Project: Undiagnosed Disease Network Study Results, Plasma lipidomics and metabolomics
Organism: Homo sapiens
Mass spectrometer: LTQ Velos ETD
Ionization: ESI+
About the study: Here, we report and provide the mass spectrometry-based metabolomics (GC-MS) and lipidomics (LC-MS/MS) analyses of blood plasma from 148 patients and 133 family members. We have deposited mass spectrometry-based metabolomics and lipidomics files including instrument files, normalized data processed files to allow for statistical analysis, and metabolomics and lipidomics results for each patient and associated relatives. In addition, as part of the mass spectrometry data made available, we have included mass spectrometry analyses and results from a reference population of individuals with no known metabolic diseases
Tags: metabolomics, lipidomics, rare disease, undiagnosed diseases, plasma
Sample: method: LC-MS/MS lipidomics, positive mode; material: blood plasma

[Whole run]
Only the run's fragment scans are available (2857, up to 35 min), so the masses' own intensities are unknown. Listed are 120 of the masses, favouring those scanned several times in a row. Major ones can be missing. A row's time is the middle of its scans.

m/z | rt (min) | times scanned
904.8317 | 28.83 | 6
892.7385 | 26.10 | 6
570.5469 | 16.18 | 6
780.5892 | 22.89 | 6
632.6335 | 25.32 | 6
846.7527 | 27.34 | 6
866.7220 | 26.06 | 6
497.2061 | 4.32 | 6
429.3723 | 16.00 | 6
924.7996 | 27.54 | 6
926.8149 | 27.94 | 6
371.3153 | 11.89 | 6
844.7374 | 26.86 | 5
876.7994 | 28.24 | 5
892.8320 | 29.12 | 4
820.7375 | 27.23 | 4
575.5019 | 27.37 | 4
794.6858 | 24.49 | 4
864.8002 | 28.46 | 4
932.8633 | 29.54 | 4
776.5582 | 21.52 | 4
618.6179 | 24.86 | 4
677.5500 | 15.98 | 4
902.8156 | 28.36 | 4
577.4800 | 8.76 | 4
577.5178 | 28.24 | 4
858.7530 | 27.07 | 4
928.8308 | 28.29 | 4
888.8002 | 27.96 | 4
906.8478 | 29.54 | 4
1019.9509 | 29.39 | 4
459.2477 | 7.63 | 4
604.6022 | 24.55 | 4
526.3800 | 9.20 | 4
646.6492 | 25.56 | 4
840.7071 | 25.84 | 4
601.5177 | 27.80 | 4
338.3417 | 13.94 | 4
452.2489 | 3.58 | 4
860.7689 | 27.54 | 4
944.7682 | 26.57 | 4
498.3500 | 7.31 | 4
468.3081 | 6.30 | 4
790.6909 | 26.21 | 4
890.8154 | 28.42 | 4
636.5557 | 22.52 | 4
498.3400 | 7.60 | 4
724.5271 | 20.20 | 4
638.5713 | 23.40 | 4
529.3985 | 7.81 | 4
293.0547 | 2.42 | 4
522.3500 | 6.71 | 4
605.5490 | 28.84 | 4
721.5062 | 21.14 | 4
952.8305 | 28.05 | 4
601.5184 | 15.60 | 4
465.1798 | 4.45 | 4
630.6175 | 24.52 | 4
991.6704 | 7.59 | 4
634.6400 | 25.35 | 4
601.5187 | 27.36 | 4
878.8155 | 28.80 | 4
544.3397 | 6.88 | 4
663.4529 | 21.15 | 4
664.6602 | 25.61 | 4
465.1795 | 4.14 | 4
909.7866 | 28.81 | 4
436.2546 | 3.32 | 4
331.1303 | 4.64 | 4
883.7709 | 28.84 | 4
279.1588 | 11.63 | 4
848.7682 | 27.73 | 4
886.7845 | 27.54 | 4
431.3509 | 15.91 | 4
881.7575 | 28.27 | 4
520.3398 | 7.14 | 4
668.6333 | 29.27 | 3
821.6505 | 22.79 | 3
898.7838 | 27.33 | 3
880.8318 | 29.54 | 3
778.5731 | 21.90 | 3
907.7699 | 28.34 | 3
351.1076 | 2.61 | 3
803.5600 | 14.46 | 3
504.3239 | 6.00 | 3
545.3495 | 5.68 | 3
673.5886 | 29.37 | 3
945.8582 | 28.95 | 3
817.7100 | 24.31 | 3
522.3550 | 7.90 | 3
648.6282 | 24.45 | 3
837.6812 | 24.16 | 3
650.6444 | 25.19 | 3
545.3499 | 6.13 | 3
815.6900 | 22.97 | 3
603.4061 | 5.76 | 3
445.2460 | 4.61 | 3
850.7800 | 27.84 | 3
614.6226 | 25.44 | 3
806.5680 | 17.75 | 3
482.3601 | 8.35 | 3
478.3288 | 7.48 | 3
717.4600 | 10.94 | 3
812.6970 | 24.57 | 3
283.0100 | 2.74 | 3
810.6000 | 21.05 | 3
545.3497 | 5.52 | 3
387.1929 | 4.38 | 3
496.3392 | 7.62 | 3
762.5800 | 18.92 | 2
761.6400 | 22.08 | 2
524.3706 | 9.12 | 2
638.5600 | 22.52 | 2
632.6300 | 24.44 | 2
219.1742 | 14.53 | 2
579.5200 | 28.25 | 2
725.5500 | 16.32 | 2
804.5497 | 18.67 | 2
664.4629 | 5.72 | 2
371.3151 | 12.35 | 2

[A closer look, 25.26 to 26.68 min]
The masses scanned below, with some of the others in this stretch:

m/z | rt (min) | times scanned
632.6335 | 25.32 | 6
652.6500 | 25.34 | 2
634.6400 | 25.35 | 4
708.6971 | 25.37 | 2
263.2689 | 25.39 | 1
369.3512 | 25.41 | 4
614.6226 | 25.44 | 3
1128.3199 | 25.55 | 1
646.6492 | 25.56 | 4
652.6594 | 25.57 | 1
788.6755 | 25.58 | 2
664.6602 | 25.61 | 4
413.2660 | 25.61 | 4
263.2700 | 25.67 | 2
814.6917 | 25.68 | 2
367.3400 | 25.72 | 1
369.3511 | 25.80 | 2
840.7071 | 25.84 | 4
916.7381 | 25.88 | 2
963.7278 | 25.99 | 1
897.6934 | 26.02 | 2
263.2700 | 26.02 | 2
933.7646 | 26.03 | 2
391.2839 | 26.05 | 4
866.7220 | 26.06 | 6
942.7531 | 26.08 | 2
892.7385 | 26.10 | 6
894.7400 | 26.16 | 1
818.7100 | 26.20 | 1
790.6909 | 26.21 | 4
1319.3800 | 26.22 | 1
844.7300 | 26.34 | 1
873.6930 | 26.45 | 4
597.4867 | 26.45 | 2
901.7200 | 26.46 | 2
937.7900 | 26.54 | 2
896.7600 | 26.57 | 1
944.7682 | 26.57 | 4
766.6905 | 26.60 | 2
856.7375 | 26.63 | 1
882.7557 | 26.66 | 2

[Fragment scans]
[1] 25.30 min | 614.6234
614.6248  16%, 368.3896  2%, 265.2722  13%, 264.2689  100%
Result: C42H80NO+; most likely C42H83NO3 as [M+H-2H2O]+. No structure assigned.
Assigned peaks: 264.2689 C18H34N+; 614.6248 C42H80NO+ precursor

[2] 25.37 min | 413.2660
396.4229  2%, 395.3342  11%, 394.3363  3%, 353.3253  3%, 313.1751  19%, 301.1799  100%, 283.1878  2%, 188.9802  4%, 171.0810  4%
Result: Best ion formula, uncertain: C24H38NaO4+. Class: Phenol esters. A better scan would help confirm this.
Assigned peaks: 171.0810 C12H11O+; 301.1799 C19H25O3+

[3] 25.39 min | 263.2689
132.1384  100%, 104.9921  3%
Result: Best ion formula, uncertain: C14H35N2O2+.
Assigned peaks: 132.1384 C7H18NO+

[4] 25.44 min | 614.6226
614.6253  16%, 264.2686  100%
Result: Best ion formula, uncertain: C42H80NO+. This ion alone may not settle the call.
Assigned peaks: 264.2686 C18H34N+; 614.6253 C42H80NO+ precursor

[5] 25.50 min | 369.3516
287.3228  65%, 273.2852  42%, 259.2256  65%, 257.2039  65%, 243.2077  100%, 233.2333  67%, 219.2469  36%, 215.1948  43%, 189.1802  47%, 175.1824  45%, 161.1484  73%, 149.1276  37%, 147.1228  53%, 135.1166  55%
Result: Best ion formula, uncertain: C27H45+. A better scan would help confirm this. Some main peaks are unassigned, so the spectrum may be mixed.

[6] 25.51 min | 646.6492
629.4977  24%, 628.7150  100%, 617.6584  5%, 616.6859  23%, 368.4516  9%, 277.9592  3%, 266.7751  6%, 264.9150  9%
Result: Composition C43H84NO2+; not identified further. A better scan would help confirm this. Some main peaks are unassigned, so the spectrum may be mixed.

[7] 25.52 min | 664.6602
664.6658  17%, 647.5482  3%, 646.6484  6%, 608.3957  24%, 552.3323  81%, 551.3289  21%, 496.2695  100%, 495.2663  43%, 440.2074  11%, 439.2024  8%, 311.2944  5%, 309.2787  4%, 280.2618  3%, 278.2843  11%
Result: Best ion formula, uncertain: C43H86NO3+. Some main peaks are unassigned, so the spectrum may be mixed.

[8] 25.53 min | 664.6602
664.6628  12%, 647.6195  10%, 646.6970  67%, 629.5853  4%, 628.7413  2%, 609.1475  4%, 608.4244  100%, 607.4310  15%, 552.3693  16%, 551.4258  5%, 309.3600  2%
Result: Composition C43H86NO3+; not identified further. A better scan would help confirm this. Some main peaks are unassigned, so the spectrum may be mixed.

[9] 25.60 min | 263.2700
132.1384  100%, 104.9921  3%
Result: Best ion formula, uncertain: C14H35N2O2+.
Assigned peaks: 132.1384 C7H18NO+

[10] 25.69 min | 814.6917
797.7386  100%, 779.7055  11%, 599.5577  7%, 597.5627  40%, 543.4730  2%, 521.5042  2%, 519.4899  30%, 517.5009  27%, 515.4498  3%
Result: Composition C51H92NO6+; not identified further. A better scan would help confirm this. Some main peaks are unassigned, so the spectrum may be mixed.

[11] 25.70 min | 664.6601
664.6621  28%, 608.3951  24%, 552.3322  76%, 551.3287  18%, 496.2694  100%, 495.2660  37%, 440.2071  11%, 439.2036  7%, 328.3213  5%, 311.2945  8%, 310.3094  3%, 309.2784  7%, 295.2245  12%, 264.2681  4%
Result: Best ion formula, uncertain: C43H86NO3+. Some main peaks are unassigned, so the spectrum may be mixed.

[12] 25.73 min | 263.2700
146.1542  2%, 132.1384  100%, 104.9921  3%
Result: Best ion formula, uncertain: C14H35N2O2+.
Assigned peaks: 132.1384 C7H18NO+

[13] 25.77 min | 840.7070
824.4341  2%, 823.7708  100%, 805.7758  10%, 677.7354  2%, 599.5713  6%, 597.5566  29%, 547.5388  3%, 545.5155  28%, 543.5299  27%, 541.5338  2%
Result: Best ion formula, uncertain: C53H94NO6+. A better scan would help confirm this. Some main peaks are unassigned, so the spectrum may be mixed.

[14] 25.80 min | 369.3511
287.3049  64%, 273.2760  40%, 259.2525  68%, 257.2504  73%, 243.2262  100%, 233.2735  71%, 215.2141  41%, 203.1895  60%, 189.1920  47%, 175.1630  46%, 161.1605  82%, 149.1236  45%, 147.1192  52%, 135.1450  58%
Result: Best ion formula, uncertain: C27H45+. A better scan would help confirm this. Some main peaks are unassigned, so the spectrum may be mixed.

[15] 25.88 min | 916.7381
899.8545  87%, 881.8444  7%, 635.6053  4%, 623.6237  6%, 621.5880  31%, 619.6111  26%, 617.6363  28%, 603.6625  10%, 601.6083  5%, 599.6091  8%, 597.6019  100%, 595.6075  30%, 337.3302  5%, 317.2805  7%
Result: Best ion formula, uncertain: C59H98NO6+.

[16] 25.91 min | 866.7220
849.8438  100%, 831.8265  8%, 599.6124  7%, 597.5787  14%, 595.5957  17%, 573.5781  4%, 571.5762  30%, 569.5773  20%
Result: Best ion formula, uncertain: C55H96NO6+. Some main peaks are unassigned, so the spectrum may be mixed.

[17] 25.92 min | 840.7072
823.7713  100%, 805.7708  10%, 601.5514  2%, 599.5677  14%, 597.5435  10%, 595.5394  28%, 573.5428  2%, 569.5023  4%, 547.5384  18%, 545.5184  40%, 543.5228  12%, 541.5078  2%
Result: Composition C53H94NO6+; not identified further. A better scan would help confirm this. Some main peaks are unassigned, so the spectrum may be mixed.

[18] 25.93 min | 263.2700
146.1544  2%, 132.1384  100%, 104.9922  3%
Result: Best ion formula, uncertain: C14H35N2O2+.
Assigned peaks: 132.1384 C7H18NO+

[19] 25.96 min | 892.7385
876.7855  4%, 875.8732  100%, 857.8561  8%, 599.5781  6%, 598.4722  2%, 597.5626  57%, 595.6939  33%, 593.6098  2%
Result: Best ion formula, uncertain: C57H98NO6+. Some main peaks are unassigned, so the spectrum may be mixed.

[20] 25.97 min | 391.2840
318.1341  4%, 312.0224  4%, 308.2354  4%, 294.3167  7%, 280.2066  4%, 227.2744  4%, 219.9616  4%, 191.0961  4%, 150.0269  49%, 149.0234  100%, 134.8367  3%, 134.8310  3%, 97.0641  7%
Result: C24H39O4+; most likely C24H38O4 as [M+H]+. No structure assigned. Class: Benzene and substituted derivatives.
Structure candidates for C24H38O4 [M+H]+, most likely first: Dioctyl Phthalate, CCCCCCCCOC(=O)c1ccccc1C(=O)OCCCCCCCC 0.08; Di-n-2-propylpentylphthalate, CCCC(CCC)COC(=O)c1ccccc1C(=O)OCC(CCC)CCC 0.06; Diisooctyl phthalate, CC(C)CCCCCOC(=O)c1ccccc1C(=O)OCCCCCC(C)C 0.06; something else 0.80
Assigned peaks: 97.0641 C6H9O+; 149.0234 C8H5O3+

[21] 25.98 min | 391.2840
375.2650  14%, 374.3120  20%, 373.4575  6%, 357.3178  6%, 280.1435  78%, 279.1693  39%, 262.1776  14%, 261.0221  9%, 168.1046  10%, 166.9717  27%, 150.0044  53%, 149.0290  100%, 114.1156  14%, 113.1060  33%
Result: Best ion formula, uncertain: C24H39O4+. A better scan would help confirm this. Some main peaks are unassigned, so the spectrum may be mixed.

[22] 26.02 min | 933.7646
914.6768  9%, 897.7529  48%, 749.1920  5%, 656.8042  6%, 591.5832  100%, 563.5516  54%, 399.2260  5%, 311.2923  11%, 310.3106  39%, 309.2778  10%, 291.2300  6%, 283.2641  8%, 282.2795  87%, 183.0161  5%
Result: Best ion formula, uncertain: C59H101N2O6+. This ion alone may not settle the call.
Assigned peaks: 282.2795 C18H36NO+; 283.2641 C18H35O2+; 309.2778 C20H37O2+; 310.3106 C20H40NO+; 563.5516 C36H71N2O2+; 591.5832 C38H75N2O2+

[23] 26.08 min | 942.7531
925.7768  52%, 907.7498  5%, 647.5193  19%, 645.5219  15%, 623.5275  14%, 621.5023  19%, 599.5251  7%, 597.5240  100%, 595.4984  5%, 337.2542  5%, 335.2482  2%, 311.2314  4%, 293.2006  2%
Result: Best ion formula, uncertain: C61H100NO6+.
Assigned peaks: 597.5240 C40H69O3+; 599.5251 C36H71O6+; 621.5023 C45H65O+; 623.5275 C41H69NO3+•; 645.5219 C44H69O3+

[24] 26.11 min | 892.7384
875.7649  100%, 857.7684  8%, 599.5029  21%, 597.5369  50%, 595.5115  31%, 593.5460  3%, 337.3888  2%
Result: Best ion formula, uncertain: C57H98NO6+.

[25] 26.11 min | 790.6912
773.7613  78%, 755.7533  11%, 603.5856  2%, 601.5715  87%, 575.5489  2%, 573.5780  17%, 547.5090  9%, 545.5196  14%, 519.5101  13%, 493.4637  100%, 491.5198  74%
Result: Composition C49H92NO6+; not identified further. A better scan would help confirm this.

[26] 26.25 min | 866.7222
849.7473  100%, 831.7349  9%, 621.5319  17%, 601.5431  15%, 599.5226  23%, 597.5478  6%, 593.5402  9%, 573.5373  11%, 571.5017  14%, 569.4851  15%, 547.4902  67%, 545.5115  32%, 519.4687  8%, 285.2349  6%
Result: Best ion formula, uncertain: C55H96NO6+.

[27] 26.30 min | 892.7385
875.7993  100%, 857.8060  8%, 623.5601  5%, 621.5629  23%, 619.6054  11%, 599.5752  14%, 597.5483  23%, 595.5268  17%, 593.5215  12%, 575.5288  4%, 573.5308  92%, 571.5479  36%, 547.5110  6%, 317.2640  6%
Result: Best ion formula, uncertain: C57H98NO6+. A better scan would help confirm this.

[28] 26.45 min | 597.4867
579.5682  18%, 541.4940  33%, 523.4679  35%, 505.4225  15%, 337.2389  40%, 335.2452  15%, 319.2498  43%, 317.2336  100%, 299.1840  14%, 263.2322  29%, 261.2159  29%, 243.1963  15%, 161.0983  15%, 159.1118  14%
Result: Composition C39H65O4+; not identified further. A better scan would help confirm this. Some main peaks are unassigned, so the spectrum may be mixed.

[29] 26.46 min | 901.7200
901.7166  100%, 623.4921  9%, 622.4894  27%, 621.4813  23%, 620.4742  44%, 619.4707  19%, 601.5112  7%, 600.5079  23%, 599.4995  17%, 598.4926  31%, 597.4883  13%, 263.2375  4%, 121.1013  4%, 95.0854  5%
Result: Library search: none. Formula: undetermined. Low-mass fragments fit 121.1013 C9H13+, 95.0854 C7H11+.

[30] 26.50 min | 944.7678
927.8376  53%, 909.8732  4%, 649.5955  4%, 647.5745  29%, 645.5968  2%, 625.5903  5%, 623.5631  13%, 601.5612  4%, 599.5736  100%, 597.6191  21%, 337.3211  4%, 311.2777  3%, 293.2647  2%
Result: Best ion formula, uncertain: C61H102NO6+.
Assigned peaks: 597.6191 C39H81O3+; 599.5736 C41H75O2+; 625.5903 C43H77O2+; 647.5745 C45H75O2+

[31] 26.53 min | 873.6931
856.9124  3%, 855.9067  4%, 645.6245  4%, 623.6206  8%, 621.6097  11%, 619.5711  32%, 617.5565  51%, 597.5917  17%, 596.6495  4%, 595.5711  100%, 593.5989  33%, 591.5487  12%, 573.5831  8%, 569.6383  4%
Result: Composition C55H94NaO6+; not identified further. A better scan would help confirm this.

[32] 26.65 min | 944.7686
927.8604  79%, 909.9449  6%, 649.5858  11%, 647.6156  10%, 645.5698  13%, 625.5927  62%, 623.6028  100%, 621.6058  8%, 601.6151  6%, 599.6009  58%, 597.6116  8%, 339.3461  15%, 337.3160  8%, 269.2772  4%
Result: Composition C61H102NO6+; not identified further. A better scan would help confirm this.

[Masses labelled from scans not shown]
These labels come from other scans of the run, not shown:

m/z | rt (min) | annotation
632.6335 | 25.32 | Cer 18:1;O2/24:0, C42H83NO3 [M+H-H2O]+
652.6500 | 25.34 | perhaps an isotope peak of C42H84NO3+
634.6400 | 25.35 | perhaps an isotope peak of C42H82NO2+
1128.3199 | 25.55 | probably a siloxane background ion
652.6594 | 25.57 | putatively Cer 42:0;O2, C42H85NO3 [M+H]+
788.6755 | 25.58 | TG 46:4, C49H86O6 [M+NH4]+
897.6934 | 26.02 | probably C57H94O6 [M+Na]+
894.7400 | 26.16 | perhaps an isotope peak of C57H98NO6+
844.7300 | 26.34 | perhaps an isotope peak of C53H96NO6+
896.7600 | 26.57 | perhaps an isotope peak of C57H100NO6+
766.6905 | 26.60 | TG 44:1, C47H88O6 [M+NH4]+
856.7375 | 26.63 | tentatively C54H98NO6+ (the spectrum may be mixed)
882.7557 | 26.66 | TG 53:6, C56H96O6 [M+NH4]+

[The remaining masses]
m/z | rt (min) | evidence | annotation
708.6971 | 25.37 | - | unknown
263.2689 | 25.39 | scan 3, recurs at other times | tentatively C14H35N2O2+ (perhaps background, or a peak's tail)
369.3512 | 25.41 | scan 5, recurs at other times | tentatively C27H45+ (the spectrum may be mixed) (perhaps background, or a peak's tail)
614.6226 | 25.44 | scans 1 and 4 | probably C42H83NO3 [M+H-2H2O]+
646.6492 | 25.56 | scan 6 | probably C43H84NO2+ (the spectrum may be mixed)
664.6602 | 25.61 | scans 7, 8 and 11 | tentatively C43H86NO3+ (the spectrum may be mixed)
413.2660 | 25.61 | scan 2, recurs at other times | tentatively C24H38NaO4+ (perhaps background, or a peak's tail)
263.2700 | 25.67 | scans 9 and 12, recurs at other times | tentatively C14H35N2O2+ (perhaps background, or a peak's tail)
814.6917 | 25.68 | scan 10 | probably C51H92NO6+ (the spectrum may be mixed)
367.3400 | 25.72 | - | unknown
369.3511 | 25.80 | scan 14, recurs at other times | tentatively C27H45+ (the spectrum may be mixed) (perhaps background, or a peak's tail)
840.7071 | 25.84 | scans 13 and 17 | tentatively C53H94NO6+ (the spectrum may be mixed)
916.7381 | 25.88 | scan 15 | tentatively C59H98NO6+
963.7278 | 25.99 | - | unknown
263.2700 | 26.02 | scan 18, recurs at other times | tentatively C14H35N2O2+ (perhaps background, or a peak's tail)
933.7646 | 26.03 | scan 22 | tentatively C59H101N2O6+
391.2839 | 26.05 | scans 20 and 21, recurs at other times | probably C24H38O4 [M+H]+ (perhaps background, or a peak's tail)
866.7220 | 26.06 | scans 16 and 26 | tentatively C55H96NO6+ (the spectrum may be mixed)
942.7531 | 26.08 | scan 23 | tentatively C61H100NO6+
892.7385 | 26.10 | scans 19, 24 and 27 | tentatively C57H98NO6+ (the spectrum may be mixed)
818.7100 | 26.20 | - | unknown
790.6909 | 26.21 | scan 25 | probably C49H92NO6+
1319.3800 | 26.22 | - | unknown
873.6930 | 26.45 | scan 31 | probably C55H94NaO6+
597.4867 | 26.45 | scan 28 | probably C39H65O4+ (the spectrum may be mixed)
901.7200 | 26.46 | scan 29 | unknown
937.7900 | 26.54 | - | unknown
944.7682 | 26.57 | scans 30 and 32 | tentatively C61H102NO6+